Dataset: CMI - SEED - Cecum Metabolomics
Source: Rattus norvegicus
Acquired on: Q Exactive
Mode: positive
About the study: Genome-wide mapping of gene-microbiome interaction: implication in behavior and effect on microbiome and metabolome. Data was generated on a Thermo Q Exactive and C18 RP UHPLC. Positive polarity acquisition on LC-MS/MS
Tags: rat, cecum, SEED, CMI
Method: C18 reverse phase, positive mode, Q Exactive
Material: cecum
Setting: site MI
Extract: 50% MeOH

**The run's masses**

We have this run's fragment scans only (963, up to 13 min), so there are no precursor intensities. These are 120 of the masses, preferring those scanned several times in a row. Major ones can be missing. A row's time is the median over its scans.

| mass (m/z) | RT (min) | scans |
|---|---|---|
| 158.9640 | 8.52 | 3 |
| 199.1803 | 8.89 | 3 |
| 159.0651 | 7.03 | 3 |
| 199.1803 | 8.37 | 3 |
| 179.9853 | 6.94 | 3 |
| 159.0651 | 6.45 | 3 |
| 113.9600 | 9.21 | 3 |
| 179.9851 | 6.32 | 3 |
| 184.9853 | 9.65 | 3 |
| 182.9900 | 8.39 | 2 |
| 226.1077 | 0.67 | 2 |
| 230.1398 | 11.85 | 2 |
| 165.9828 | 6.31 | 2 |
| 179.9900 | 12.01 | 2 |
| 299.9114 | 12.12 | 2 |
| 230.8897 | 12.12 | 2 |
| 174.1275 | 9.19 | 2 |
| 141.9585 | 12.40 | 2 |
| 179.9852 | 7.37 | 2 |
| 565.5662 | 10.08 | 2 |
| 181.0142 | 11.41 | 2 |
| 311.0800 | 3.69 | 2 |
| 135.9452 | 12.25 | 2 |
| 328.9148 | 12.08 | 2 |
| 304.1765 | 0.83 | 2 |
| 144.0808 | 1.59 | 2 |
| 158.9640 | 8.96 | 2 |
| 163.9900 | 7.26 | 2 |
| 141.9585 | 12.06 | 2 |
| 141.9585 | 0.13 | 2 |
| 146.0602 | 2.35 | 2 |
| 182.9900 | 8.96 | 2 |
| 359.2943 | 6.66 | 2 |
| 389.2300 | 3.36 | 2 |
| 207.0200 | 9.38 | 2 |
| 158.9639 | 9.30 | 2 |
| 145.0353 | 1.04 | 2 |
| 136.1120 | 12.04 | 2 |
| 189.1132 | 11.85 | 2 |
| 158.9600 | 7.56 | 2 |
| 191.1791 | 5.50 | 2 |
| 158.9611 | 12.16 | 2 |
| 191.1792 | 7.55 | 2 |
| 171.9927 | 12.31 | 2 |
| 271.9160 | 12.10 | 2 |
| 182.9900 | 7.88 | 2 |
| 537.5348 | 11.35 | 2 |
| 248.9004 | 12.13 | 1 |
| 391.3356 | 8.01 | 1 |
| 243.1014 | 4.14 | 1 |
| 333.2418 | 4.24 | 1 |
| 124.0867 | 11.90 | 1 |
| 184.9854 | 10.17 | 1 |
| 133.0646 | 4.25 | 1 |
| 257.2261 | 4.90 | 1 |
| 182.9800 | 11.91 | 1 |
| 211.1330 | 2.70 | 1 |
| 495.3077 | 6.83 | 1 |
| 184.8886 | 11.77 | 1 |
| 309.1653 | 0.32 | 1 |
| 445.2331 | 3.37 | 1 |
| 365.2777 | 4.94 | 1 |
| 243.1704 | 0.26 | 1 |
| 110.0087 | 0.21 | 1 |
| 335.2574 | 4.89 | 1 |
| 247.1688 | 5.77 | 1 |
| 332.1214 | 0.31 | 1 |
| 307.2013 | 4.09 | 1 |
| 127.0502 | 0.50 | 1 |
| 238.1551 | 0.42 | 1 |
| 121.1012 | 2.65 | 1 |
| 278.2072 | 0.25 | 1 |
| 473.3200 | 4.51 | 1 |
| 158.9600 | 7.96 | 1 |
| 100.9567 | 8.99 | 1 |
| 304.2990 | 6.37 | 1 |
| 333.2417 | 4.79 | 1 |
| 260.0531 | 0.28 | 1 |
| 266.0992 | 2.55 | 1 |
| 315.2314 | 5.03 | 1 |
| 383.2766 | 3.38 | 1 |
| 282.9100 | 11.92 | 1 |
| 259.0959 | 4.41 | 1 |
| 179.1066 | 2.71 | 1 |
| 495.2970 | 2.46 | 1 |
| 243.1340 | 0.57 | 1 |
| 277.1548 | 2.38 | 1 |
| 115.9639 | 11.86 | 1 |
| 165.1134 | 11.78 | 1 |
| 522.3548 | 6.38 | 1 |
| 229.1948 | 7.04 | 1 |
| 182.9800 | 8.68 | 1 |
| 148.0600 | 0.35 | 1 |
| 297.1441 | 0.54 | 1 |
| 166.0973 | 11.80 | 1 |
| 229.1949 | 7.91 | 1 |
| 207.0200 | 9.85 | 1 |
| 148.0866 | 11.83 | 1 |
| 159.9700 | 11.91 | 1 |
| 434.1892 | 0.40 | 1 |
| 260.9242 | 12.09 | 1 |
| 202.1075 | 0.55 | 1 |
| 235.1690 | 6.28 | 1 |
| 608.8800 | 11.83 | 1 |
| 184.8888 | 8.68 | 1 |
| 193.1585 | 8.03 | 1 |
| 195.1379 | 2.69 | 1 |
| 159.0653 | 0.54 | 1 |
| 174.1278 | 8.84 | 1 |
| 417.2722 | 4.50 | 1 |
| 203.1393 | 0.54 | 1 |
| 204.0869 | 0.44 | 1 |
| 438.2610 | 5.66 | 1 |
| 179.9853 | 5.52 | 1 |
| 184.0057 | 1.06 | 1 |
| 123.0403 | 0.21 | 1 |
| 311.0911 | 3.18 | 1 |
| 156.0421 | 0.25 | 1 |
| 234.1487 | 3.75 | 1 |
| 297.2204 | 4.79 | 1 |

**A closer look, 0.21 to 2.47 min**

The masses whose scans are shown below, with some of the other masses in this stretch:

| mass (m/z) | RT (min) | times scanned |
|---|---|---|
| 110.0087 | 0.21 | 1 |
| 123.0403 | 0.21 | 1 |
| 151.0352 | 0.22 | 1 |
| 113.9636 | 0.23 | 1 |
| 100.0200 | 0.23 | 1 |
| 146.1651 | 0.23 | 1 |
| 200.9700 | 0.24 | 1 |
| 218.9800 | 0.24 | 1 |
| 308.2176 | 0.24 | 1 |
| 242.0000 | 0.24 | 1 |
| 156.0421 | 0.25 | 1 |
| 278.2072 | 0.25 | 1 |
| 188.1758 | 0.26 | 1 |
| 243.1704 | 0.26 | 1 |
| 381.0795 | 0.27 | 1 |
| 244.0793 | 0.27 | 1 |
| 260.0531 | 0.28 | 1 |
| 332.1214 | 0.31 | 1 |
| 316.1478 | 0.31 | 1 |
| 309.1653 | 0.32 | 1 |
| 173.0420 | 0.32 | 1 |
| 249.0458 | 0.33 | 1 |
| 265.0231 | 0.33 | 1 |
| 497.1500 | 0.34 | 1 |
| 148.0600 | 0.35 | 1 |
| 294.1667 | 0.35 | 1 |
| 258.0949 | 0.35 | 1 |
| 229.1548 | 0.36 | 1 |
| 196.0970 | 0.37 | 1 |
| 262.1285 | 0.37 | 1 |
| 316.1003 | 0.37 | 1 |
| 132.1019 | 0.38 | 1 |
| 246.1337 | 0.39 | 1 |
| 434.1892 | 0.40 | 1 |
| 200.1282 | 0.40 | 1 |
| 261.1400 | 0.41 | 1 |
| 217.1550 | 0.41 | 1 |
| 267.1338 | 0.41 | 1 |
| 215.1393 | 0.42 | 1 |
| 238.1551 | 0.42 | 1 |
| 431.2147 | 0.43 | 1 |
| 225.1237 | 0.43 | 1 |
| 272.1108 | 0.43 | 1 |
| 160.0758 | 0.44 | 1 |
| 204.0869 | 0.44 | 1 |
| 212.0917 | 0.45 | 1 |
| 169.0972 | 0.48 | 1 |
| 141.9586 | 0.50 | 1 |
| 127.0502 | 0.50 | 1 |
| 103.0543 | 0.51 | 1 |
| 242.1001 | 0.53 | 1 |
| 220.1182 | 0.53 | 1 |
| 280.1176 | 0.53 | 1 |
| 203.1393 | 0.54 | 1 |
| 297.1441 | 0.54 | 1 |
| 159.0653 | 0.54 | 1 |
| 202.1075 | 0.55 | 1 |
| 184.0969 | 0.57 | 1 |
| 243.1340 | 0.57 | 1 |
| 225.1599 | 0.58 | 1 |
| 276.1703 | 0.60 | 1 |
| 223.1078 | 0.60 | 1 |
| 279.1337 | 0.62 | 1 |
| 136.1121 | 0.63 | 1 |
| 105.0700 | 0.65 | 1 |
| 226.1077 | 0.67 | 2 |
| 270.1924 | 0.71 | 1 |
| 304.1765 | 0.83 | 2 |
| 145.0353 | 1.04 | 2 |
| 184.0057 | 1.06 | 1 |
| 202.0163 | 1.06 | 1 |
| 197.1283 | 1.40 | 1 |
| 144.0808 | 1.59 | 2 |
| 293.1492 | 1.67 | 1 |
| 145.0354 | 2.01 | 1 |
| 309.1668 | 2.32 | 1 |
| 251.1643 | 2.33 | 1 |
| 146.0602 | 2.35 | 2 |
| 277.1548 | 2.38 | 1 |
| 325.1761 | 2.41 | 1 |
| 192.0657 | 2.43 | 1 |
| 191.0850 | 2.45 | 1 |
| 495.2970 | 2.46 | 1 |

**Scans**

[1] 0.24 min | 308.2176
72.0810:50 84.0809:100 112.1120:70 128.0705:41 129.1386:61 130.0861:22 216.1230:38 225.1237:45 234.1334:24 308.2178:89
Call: C13H30N3O5+; most likely C13H29N3O5 as [M+H]+. No structure assigned. Likely class: Organooxygen compounds.
Peaks:
- 308.2178 C13H30N3O5+ (precursor)
- 234.1334 C10H20NO5+
- 216.1230 C10H18NO4+
- 130.0861 C6H12NO2+
- 129.1386 C7H17N2+
- 128.0705 C6H10NO2+
- 112.1120 C7H14N+
- 84.0809 C5H10N+
- 72.0810 C4H10N+

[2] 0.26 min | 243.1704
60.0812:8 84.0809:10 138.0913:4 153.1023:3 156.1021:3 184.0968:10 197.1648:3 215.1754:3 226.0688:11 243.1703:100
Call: Ion formula probably C12H23N2O3+.
Peaks:
- 243.1703 C12H23N2O3+ (precursor)
- 215.1754 C11H23N2O2+
- 197.1648 C11H21N2O+
- 184.0968 C9H14NO3+
- 156.1021 C8H14NO2+
- 153.1023 C8H13N2O+
- 138.0913 C8H12NO+
- 84.0809 C5H10N+
- 60.0812 C3H10N+

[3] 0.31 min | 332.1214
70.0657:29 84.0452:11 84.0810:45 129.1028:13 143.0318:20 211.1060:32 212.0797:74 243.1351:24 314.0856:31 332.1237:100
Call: Fragments with one fitting formula: 129.1028 C6H13N2O+, 84.0810 C5H10N+, 84.0452 C4H6NO+, 70.0657 C4H8N+. No confident formula. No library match.

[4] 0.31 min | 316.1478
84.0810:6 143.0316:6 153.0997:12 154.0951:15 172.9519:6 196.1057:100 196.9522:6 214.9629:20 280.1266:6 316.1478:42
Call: Neutral losses: C6H10O5 to 154.0951. Fragments with one fitting formula: 84.0810 C5H10N+. No confident formula. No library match.

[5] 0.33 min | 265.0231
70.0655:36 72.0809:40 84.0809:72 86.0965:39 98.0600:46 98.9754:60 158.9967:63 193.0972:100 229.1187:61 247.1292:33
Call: Fragments with one fitting formula: 84.0809 C5H10N+, 70.0655 C4H8N+. No confident formula. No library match.

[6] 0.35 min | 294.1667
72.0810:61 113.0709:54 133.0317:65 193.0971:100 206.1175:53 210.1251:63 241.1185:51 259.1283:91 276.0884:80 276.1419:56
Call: Fragments with one fitting formula: 113.0709 C5H9N2O+, 72.0810 C4H10N+. No confident formula. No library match.

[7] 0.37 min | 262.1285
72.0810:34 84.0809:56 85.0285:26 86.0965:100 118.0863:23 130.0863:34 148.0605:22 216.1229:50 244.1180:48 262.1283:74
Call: Ion formula C11H20NO6+; adduct and structure open. Likely class: Carboxylic acids and derivatives.
Possible structures for C11H21NO7 [M+H-H2O]+ (probability):
- 9% CC(C)C(NCC(=O)C(O)C(O)C(O)CO)C(=O)O
- 4% N-(1-Deoxy-1-fructosyl)valine, CC(C)C(NCC1(O)OC(CO)C(O)C1O)C(=O)O
- 87% other
Peaks:
- 262.1283 C11H20NO6+ (precursor)
- 244.1180 C11H18NO5+
- 216.1229 C10H18NO4+
- 148.0605 C5H10NO4+
- 130.0863 C6H12NO2+
- 118.0863 C5H12NO2+
- 86.0965 C5H12N+
- 85.0285 C4H5O2+
- 84.0809 C5H10N+
- 72.0810 C4H10N+

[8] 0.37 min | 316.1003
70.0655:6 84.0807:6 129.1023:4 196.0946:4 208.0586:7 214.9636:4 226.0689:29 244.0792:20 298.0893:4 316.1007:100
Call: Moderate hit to N-Acetylmuramic Acid, CC(=O)NC1C(O)OC(CO)C(O)C1OC(C)C(=O)O; C11H19NO8 as [M+Na]+. The formula is firmer than the structure. Compound class: Organic oxygen compounds / Organooxygen compounds.
Peaks:
- 316.1007 C11H19NNaO8+ (precursor)
- 298.0893 C11H17NNaO7+
- 244.0792 C8H15NNaO6+
- 226.0689 C8H13NNaO5+
- 208.0586 C8H11NNaO4+

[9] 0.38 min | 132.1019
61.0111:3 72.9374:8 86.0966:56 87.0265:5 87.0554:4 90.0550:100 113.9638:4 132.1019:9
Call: C6H14NO2+; most likely C6H13NO2 as [M+H]+. No structure assigned. Likely class: Carboxylic acids and derivatives.
Possible structures for C6H13NO2 [M+H]+ (probability):
- 5% 2-(propan-2-ylamino)propanoic acid, CC(C)NC(C)C(=O)O
- 5% Leucine, CC(C)CC(N)C(=O)O
- 90% other
Peaks:
- 132.1019 C6H14NO2+ (precursor)
- 90.0550 C3H8NO2+
- 86.0966 C5H12N+

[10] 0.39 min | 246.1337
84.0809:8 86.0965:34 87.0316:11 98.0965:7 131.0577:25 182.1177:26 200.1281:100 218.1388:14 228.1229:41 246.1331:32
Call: Ion formula C11H20NO5+; adduct and structure open. Likely class: Carboxylic acids and derivatives.
Peaks:
- 246.1331 C11H20NO5+ (precursor)
- 228.1229 C11H18NO4+
- 218.1388 C10H20NO4+
- 200.1281 C10H18NO3+
- 182.1177 C10H16NO2+
- 98.0965 C6H12N+
- 86.0965 C5H12N+
- 84.0809 C5H10N+

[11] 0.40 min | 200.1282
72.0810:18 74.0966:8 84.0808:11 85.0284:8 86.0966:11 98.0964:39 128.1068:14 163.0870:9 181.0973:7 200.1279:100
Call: Ion formula C10H18NO3+; adduct and structure open.
Peaks:
- 200.1279 C10H18NO3+ (precursor)
- 128.1068 C7H14NO+
- 98.0964 C6H12N+
- 86.0966 C5H12N+
- 85.0284 C4H5O2+
- 84.0808 C5H10N+
- 74.0966 C4H12N+
- 72.0810 C4H10N+

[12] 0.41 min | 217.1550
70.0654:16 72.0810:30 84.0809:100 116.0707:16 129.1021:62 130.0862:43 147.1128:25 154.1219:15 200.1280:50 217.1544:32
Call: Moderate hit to Lys-C4:0, CCCC(=O)NC(CCCCN)C(=O)O; C10H20N2O3 as [M+H]+. The formula is firmer than the structure. Ambiguous: C4:0 N-Acyl Lysine (CCCC(=O)NCCCCC(N)C(=O)O) fits too.
Peaks:
- 217.1544 C10H21N2O3+ (precursor)
- 200.1280 C10H18NO3+
- 154.1219 C9H16NO+
- 147.1128 C6H15N2O2+
- 130.0862 C6H12NO2+
- 129.1021 C6H13N2O+
- 116.0707 C5H10NO2+
- 84.0809 C5H10N+
- 72.0810 C4H10N+
- 70.0654 C4H8N+

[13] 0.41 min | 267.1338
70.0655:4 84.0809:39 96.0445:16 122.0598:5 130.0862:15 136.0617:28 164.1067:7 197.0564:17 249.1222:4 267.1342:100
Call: Ion formula C13H19N2O4+; adduct and structure open. This ion alone may not settle the call.
Peaks:
- 267.1342 C13H19N2O4+ (precursor)
- 249.1222 C13H17N2O3+
- 197.0564 C8H9N2O4+
- 164.1067 C10H14NO+
- 130.0862 C6H12NO2+
- 122.0598 C7H8NO+
- 96.0445 C5H6NO+
- 84.0809 C5H10N+
- 70.0655 C4H8N+

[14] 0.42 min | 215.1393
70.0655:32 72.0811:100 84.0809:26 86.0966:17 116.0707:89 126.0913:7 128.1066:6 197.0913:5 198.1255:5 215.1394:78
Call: Level 3: C10H18N2O3 | [M+H]+ | Valylproline or isomer | CC(C)C(N)C(=O)N1CCCC1C(=O)O. Belongs to Organic acids and derivatives / Carboxylic acids and derivatives.
Peaks:
- 215.1394 C10H19N2O3+ (precursor)
- 116.0707 C5H10NO2+
- 86.0966 C5H12N+
- 84.0809 C5H10N+
- 72.0811 C4H10N+
- 70.0655 C4H8N+

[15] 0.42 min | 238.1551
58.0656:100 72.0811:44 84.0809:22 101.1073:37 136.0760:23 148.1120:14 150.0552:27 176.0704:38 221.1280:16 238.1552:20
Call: Ion formula C12H20N3O2+; adduct and structure open.
Peaks:
- 238.1552 C12H20N3O2+ (precursor)
- 221.1280 C12H17N2O2+
- 150.0552 C8H8NO2+
- 148.1120 C10H14N+
- 136.0760 C8H10NO+
- 101.1073 C5H13N2+
- 84.0809 C5H10N+
- 72.0811 C4H10N+
- 58.0656 C3H8N+

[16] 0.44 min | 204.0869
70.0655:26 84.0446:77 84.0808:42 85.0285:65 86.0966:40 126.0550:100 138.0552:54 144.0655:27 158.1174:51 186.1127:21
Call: Ion formula C8H14NO5+; adduct and structure open. Likely class: Organooxygen compounds.
Peaks:
- 144.0655 C6H10NO3+
- 138.0552 C7H8NO2+
- 126.0550 C6H8NO2+
- 86.0966 C5H12N+
- 85.0285 C4H5O2+
- 84.0808 C5H10N+
- 84.0446 C4H6NO+
- 70.0655 C4H8N+

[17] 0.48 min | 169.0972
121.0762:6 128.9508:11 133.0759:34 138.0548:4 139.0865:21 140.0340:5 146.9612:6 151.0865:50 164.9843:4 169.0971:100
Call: C8H13N2O2+; most likely C8H12N2O2 as [M+H]+. No structure assigned.
Possible structures for C8H12N2O2 [M+H]+ (probability):
- 23% 2-[5-(2-hydroxyethyl)pyrazin-2-yl]ethanol, OCCc1cnc(CCO)cn1
- 19% 2-[3-(2-hydroxyethyl)pyrazin-2-yl]ethanol, OCCc1nccnc1CCO
- 58% other
Peaks:
- 169.0971 C8H13N2O2+ (precursor)
- 151.0865 C8H11N2O+
- 139.0865 C7H11N2O+
- 138.0548 C7H8NO2+
- 133.0759 C8H9N2+
- 121.0762 C7H9N2+

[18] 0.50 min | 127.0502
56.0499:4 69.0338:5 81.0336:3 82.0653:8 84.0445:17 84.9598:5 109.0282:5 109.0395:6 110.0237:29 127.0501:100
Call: [M+H]+ of C5H6N2O2. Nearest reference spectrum Thymine, c1[nH]c(=O)[nH]c(=O)c1C; the fit is partial, so an isomer is as likely. Compound class: Organoheterocyclic compounds / Diazines.
Peaks:
- 127.0501 C5H7N2O2+ (precursor)
- 110.0237 C5H4NO2+
- 109.0395 C5H5N2O+
- 84.0445 C4H6NO+
- 56.0499 C3H6N+

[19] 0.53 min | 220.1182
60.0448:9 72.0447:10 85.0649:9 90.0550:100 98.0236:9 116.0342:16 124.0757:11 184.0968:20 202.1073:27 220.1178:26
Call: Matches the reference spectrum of pantothenic acid. Formula C9H17NO5, ion [M+H]+, structure CC(C)(CO)C(O)C(=O)NCCC(=O)O. Class: Organic oxygen compounds / Organooxygen compounds.
Peaks:
- 220.1178 C9H18NO5+ (precursor)
- 202.1073 C9H16NO4+
- 184.0968 C9H14NO3+
- 124.0757 C7H10NO+
- 116.0342 C4H6NO3+
- 98.0236 C4H4NO2+
- 90.0550 C3H8NO2+
- 85.0649 C5H9O+
- 72.0447 C3H6NO+

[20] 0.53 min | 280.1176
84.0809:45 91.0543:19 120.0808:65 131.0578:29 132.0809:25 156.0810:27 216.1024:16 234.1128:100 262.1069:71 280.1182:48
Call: Ion formula C14H18NO5+; adduct and structure open. Likely class: Carboxylic acids and derivatives.
Possible structures for C14H19NO6 [M+H-H2O]+ (probability):
- 27% O=C(O)C(Cc1ccccc1)NCC(=O)C(O)C(O)CO
- 11% O=C(O)C(Cc1ccccc1)NCC1(O)OCC(O)C1O
- 62% other
Peaks:
- 280.1182 C14H18NO5+ (precursor)
- 262.1069 C14H16NO4+
- 234.1128 C13H16NO3+
- 216.1024 C13H14NO2+
- 156.0810 C11H10N+
- 132.0809 C9H10N+
- 120.0808 C8H10N+
- 91.0543 C7H7+
- 84.0809 C5H10N+

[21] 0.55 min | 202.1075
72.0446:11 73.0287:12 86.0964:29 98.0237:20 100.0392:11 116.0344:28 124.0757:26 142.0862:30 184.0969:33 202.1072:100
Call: Comes out with scan 19, and the two masses fit one molecule, C9H17NO5, as [M+H]+ there and [M+H-H2O]+ here. The ion is then C9H16NO4+.
Peaks:
- 202.1072 C9H16NO4+ (precursor)
- 184.0969 C9H14NO3+
- 142.0862 C7H12NO2+
- 124.0757 C7H10NO+
- 116.0344 C4H6NO3+
- 100.0392 C4H6NO2+
- 98.0237 C4H4NO2+
- 86.0964 C5H12N+
- 73.0287 C3H5O2+
- 72.0446 C3H6NO+

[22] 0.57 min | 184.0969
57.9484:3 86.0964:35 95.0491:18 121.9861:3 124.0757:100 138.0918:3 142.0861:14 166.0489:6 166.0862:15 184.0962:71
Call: Appears at about the same time as scan 19, and the two masses fit one molecule, C9H17NO5, as [M+H]+ there and [M+H-2H2O]+ here. That would make the ion C9H14NO3+.
Peaks:
- 184.0962 C9H14NO3+ (precursor)
- 166.0862 C9H12NO2+
- 142.0861 C7H12NO2+
- 124.0757 C7H10NO+
- 95.0491 C6H7O+
- 86.0964 C5H12N+

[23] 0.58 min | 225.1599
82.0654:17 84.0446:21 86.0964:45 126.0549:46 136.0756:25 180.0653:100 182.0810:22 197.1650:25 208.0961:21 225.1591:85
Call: Ion formula probably C12H21N2O2+. This ion alone may not settle the call.

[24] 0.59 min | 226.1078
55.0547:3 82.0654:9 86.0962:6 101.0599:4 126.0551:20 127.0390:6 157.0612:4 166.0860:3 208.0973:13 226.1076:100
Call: Ion formula C11H16NO4+; adduct and structure open.
Peaks:
- 226.1076 C11H16NO4+ (precursor)
- 208.0973 C11H14NO3+
- 166.0860 C9H12NO2+
- 127.0390 C6H7O3+
- 126.0551 C6H8NO2+
- 101.0599 C5H9O2+
- 86.0962 C5H12N+
- 82.0654 C5H8N+
- 55.0547 C4H7+

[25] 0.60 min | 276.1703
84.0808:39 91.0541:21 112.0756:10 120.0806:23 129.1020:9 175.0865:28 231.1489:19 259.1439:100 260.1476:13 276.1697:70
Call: Ion formula C15H22N3O2+; adduct and structure open. Likely class: Carboxylic acids and derivatives.
Possible structures for C15H21N3O2 [M+H]+ (probability):
- 41% 3-(4-aminobutyl)-6-benzylpiperazine-2,5-dione, NCCCCC1NC(=O)C(Cc2ccccc2)NC1=O
- 59% other
Peaks:
- 276.1697 C15H22N3O2+ (precursor)
- 259.1439 C15H19N2O2+
- 231.1489 C14H19N2O+
- 175.0865 C10H11N2O+
- 129.1020 C6H13N2O+
- 120.0806 C8H10N+
- 112.0756 C6H10NO+
- 91.0541 C7H7+
- 84.0808 C5H10N+

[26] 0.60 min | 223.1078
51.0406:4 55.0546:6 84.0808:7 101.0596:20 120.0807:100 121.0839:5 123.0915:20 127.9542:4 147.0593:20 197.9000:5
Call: C11H15N2O3+; most likely C11H14N2O3 as [M+H]+. No structure assigned. Likely class: Carboxylic acids and derivatives.
Possible structures for C11H14N2O3 [M+H]+ (probability):
- 14% Glycyl-phenylalanine, NCC(=O)NC(Cc1ccccc1)C(=O)O
- 86% other
Peaks:
- 123.0915 C7H11N2+
- 120.0807 C8H10N+
- 101.0596 C5H9O2+
- 84.0808 C5H10N+
- 55.0546 C4H7+

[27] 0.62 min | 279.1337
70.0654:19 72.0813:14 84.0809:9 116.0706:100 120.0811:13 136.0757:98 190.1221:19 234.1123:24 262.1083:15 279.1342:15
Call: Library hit: tyrosyl-proline; C14H18N2O4; [M+H]+; NC(Cc1ccc(O)cc1)C(=O)N1CCCC1C(=O)O. Class: Organic acids and derivatives / Carboxylic acids and derivatives.
Peaks:
- 279.1342 C14H19N2O4+ (precursor)
- 262.1083 C14H16NO4+
- 234.1123 C13H16NO3+
- 136.0757 C8H10NO+ tyrosine immonium
- 120.0811 C8H10N+ phenylalanine immonium
- 116.0706 C5H10NO2+
- 84.0809 C5H10N+
- 72.0813 C4H10N+
- 70.0654 C4H8N+ pyrrolinium (proline/pyrrolidine immonium)

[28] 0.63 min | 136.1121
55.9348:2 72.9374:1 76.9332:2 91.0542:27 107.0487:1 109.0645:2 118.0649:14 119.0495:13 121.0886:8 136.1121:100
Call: Ion formula C9H14N+; adduct and structure open.
Peaks:
- 136.1121 C9H14N+ (precursor)
- 121.0886 C8H11N+•
- 91.0542 C7H7+

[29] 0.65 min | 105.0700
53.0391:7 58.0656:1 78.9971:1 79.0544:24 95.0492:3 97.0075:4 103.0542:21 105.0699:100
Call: Ion formula C8H9+; adduct and structure open.
Peaks:
- 105.0699 C8H9+ (precursor)
- 79.0544 C6H7+
- 53.0391 C4H5+

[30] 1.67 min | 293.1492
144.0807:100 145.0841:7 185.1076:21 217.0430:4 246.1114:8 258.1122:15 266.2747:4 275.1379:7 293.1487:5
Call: C15H21N2O4+; most likely C15H20N2O4 as [M+H]+. No structure assigned.
Possible structures for C15H20N2O4 [M+H]+ (probability):
- 8% 2-[2-(1H-indol-3-yl)ethylamino]oxane-3,4,5-triol, OC1COC(NCCc2c[nH]c3ccccc23)C(O)C1O
- 8% OCC(O)C(O)C(O)C1NCCc2c1[nH]c1ccccc21 (in silico)
- 84% other
Peaks:
- 293.1487 C15H21N2O4+ (precursor)
- 275.1379 C15H19N2O3+
- 258.1122 C15H16NO3+
- 246.1114 C14H16NO3+
- 185.1076 C12H13N2+
- 144.0807 C10H10N+

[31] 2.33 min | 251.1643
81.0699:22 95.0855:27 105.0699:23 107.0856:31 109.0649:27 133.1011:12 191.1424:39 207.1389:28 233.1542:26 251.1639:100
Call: Ion formula C15H23O3+; adduct and structure open.
Peaks:
- 251.1639 C15H23O3+ (precursor)
- 233.1542 C15H21O2+
- 207.1389 C13H19O2+
- 191.1424 C13H19O+
- 133.1011 C10H13+
- 109.0649 C7H9O+
- 107.0856 C8H11+
- 105.0699 C8H9+
- 95.0855 C7H11+
- 81.0699 C6H9+

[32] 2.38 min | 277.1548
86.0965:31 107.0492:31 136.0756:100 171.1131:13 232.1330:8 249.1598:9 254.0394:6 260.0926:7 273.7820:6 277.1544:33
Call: C15H20N2O3, seen as [M+H]+. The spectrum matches Cyclo(Tyr-Leu), CC(C)CC1NC(=O)C(Cc2ccc(O)cc2)NC1=O (MSI level 2). Isomers are not excluded. Belongs to Carboxylic acids and derivatives.
Peaks:
- 277.1544 C15H21N2O3+ (precursor)
- 249.1598 C14H21N2O2+
- 232.1330 C14H18NO2+
- 171.1131 C8H15N2O2+
- 136.0756 C8H10NO+
- 107.0492 C7H7O+
- 86.0965 C5H12N+

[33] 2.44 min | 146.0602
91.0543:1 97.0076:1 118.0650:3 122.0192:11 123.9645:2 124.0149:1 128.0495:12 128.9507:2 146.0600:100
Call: Ion formula C9H8NO+; adduct and structure open. Likely class: Quinolines and derivatives. Possibly formed in the source.
Peaks:
- 146.0600 C9H8NO+ (precursor)
- 128.0495 C9H6N+
- 118.0650 C8H8N+
- 91.0543 C7H7+

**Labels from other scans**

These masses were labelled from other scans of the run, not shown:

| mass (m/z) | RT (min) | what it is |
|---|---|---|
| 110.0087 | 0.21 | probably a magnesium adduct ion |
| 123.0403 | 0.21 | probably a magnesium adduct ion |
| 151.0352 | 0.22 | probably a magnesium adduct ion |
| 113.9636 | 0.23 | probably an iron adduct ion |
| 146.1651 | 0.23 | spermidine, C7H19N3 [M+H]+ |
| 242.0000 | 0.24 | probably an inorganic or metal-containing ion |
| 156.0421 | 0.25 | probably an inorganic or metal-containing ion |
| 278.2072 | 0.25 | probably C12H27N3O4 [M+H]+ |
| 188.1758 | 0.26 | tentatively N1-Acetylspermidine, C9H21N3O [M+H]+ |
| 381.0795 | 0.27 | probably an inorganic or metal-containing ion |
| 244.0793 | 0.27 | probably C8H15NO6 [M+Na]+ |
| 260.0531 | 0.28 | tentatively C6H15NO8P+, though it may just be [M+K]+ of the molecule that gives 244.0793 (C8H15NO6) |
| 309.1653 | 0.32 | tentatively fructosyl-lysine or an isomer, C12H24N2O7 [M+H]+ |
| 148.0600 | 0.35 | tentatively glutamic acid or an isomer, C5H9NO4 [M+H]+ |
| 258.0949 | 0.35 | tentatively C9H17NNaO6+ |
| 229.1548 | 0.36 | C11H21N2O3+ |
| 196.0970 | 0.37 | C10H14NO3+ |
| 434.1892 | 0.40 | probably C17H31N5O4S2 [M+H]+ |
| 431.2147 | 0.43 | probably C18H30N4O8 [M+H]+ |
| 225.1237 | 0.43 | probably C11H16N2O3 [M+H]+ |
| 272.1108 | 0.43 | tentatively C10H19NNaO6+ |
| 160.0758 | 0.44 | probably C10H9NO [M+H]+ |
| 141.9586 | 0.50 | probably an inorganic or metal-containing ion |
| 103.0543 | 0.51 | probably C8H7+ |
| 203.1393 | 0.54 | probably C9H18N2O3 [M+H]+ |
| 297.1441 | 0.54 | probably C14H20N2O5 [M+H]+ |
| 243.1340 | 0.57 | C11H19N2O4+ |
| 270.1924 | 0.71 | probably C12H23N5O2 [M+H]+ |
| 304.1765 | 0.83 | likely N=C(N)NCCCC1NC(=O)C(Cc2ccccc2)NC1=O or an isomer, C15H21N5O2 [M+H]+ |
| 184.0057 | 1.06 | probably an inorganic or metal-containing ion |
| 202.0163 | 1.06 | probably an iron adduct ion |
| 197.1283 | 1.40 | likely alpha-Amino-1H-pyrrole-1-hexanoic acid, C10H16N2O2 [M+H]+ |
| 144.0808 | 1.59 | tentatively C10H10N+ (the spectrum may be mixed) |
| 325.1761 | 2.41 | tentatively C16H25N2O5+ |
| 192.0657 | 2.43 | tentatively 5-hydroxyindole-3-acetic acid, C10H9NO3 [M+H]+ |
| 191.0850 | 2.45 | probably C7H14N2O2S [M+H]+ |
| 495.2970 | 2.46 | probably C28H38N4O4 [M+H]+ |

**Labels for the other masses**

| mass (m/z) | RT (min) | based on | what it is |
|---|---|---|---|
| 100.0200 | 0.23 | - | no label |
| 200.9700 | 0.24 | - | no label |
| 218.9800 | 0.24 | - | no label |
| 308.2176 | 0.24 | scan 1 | probably C13H29N3O5 [M+H]+ |
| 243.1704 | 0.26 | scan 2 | tentatively C12H23N2O3+ |
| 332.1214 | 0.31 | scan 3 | no label |
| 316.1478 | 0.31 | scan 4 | no label |
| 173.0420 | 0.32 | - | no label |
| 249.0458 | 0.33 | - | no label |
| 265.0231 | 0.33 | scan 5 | no label |
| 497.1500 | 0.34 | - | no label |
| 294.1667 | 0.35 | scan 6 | no label |
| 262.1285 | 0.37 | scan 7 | C11H20NO6+ |
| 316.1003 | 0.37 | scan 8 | tentatively N-Acetylmuramic Acid or an isomer, C11H19NO8 [M+Na]+ |
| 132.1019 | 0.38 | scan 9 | probably C6H13NO2 [M+H]+ |
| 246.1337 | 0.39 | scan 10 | C11H20NO5+ |
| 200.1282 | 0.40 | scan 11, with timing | probably [M+H-NH3]+ of the molecule that gives 217.1550 (tentatively Lys-C4:0 or an isomer) |
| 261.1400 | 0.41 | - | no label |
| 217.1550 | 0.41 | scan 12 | tentatively Lys-C4:0 or an isomer, C10H20N2O3 [M+H]+ |
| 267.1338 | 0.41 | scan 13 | probably C13H19N2O4+ |
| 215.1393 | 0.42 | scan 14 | tentatively Valylproline or an isomer, C10H18N2O3 [M+H]+ |
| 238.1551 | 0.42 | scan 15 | C12H20N3O2+ |
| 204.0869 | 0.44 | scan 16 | C8H14NO5+ |
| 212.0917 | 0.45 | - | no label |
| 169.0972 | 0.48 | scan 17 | probably C8H12N2O2 [M+H]+ |
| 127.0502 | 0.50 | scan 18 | tentatively Thymine or an isomer, C5H6N2O2 [M+H]+ |
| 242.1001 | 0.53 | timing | probably [M+Na]+ of the molecule that gives 220.1182 (putatively pantothenic acid) |
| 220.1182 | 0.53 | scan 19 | putatively pantothenic acid, C9H17NO5 [M+H]+ |
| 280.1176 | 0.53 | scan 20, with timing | probably [M+H-NH3]+ of the molecule that gives 297.1441 (C14H20N2O5) |
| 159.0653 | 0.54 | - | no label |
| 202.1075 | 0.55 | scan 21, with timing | probably [M+H-H2O]+ of the molecule that gives 220.1182 (putatively pantothenic acid) |
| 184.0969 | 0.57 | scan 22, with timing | probably [M+H-2H2O]+ of the molecule that gives 220.1182 (putatively pantothenic acid) |
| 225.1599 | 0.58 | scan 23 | tentatively C12H21N2O2+ |
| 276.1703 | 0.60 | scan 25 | C15H22N3O2+ |
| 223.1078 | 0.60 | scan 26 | probably C11H14N2O3 [M+H]+ |
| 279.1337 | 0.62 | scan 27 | putatively tyrosyl-proline, C14H18N2O4 [M+H]+ |
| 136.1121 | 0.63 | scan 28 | C9H14N+ |
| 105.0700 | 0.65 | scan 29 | C8H9+ |
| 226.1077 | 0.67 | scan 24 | C11H16NO4+ |
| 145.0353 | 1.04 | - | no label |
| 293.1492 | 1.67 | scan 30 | probably C15H20N2O4 [M+H]+ |
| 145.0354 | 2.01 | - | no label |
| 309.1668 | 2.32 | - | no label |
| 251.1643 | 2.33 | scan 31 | C15H23O3+ |
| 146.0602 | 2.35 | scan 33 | C9H8NO+ |
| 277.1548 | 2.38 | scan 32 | putatively Cyclo(Tyr-Leu) or an isomer, C15H20N2O3 [M+H]+ |

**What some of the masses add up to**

- At 0.41 min, 2 masses probably come from one molecule, tentatively Lys-C4:0 or an isomer (C10H20N2O3): 217.1550 [M+H]+ and 200.1282 [M+H-NH3]+.
- At 0.53 min, 4 masses probably come from one molecule, putatively pantothenic acid (C9H17NO5): 220.1182 [M+H]+, 242.1001 [M+Na]+, 202.1075 [M+H-H2O]+ and 184.0969 [M+H-2H2O]+.
- At 0.54 min, 2 masses probably come from one molecule, C14H20N2O5: 297.1441 [M+H]+ and 280.1176 [M+H-NH3]+.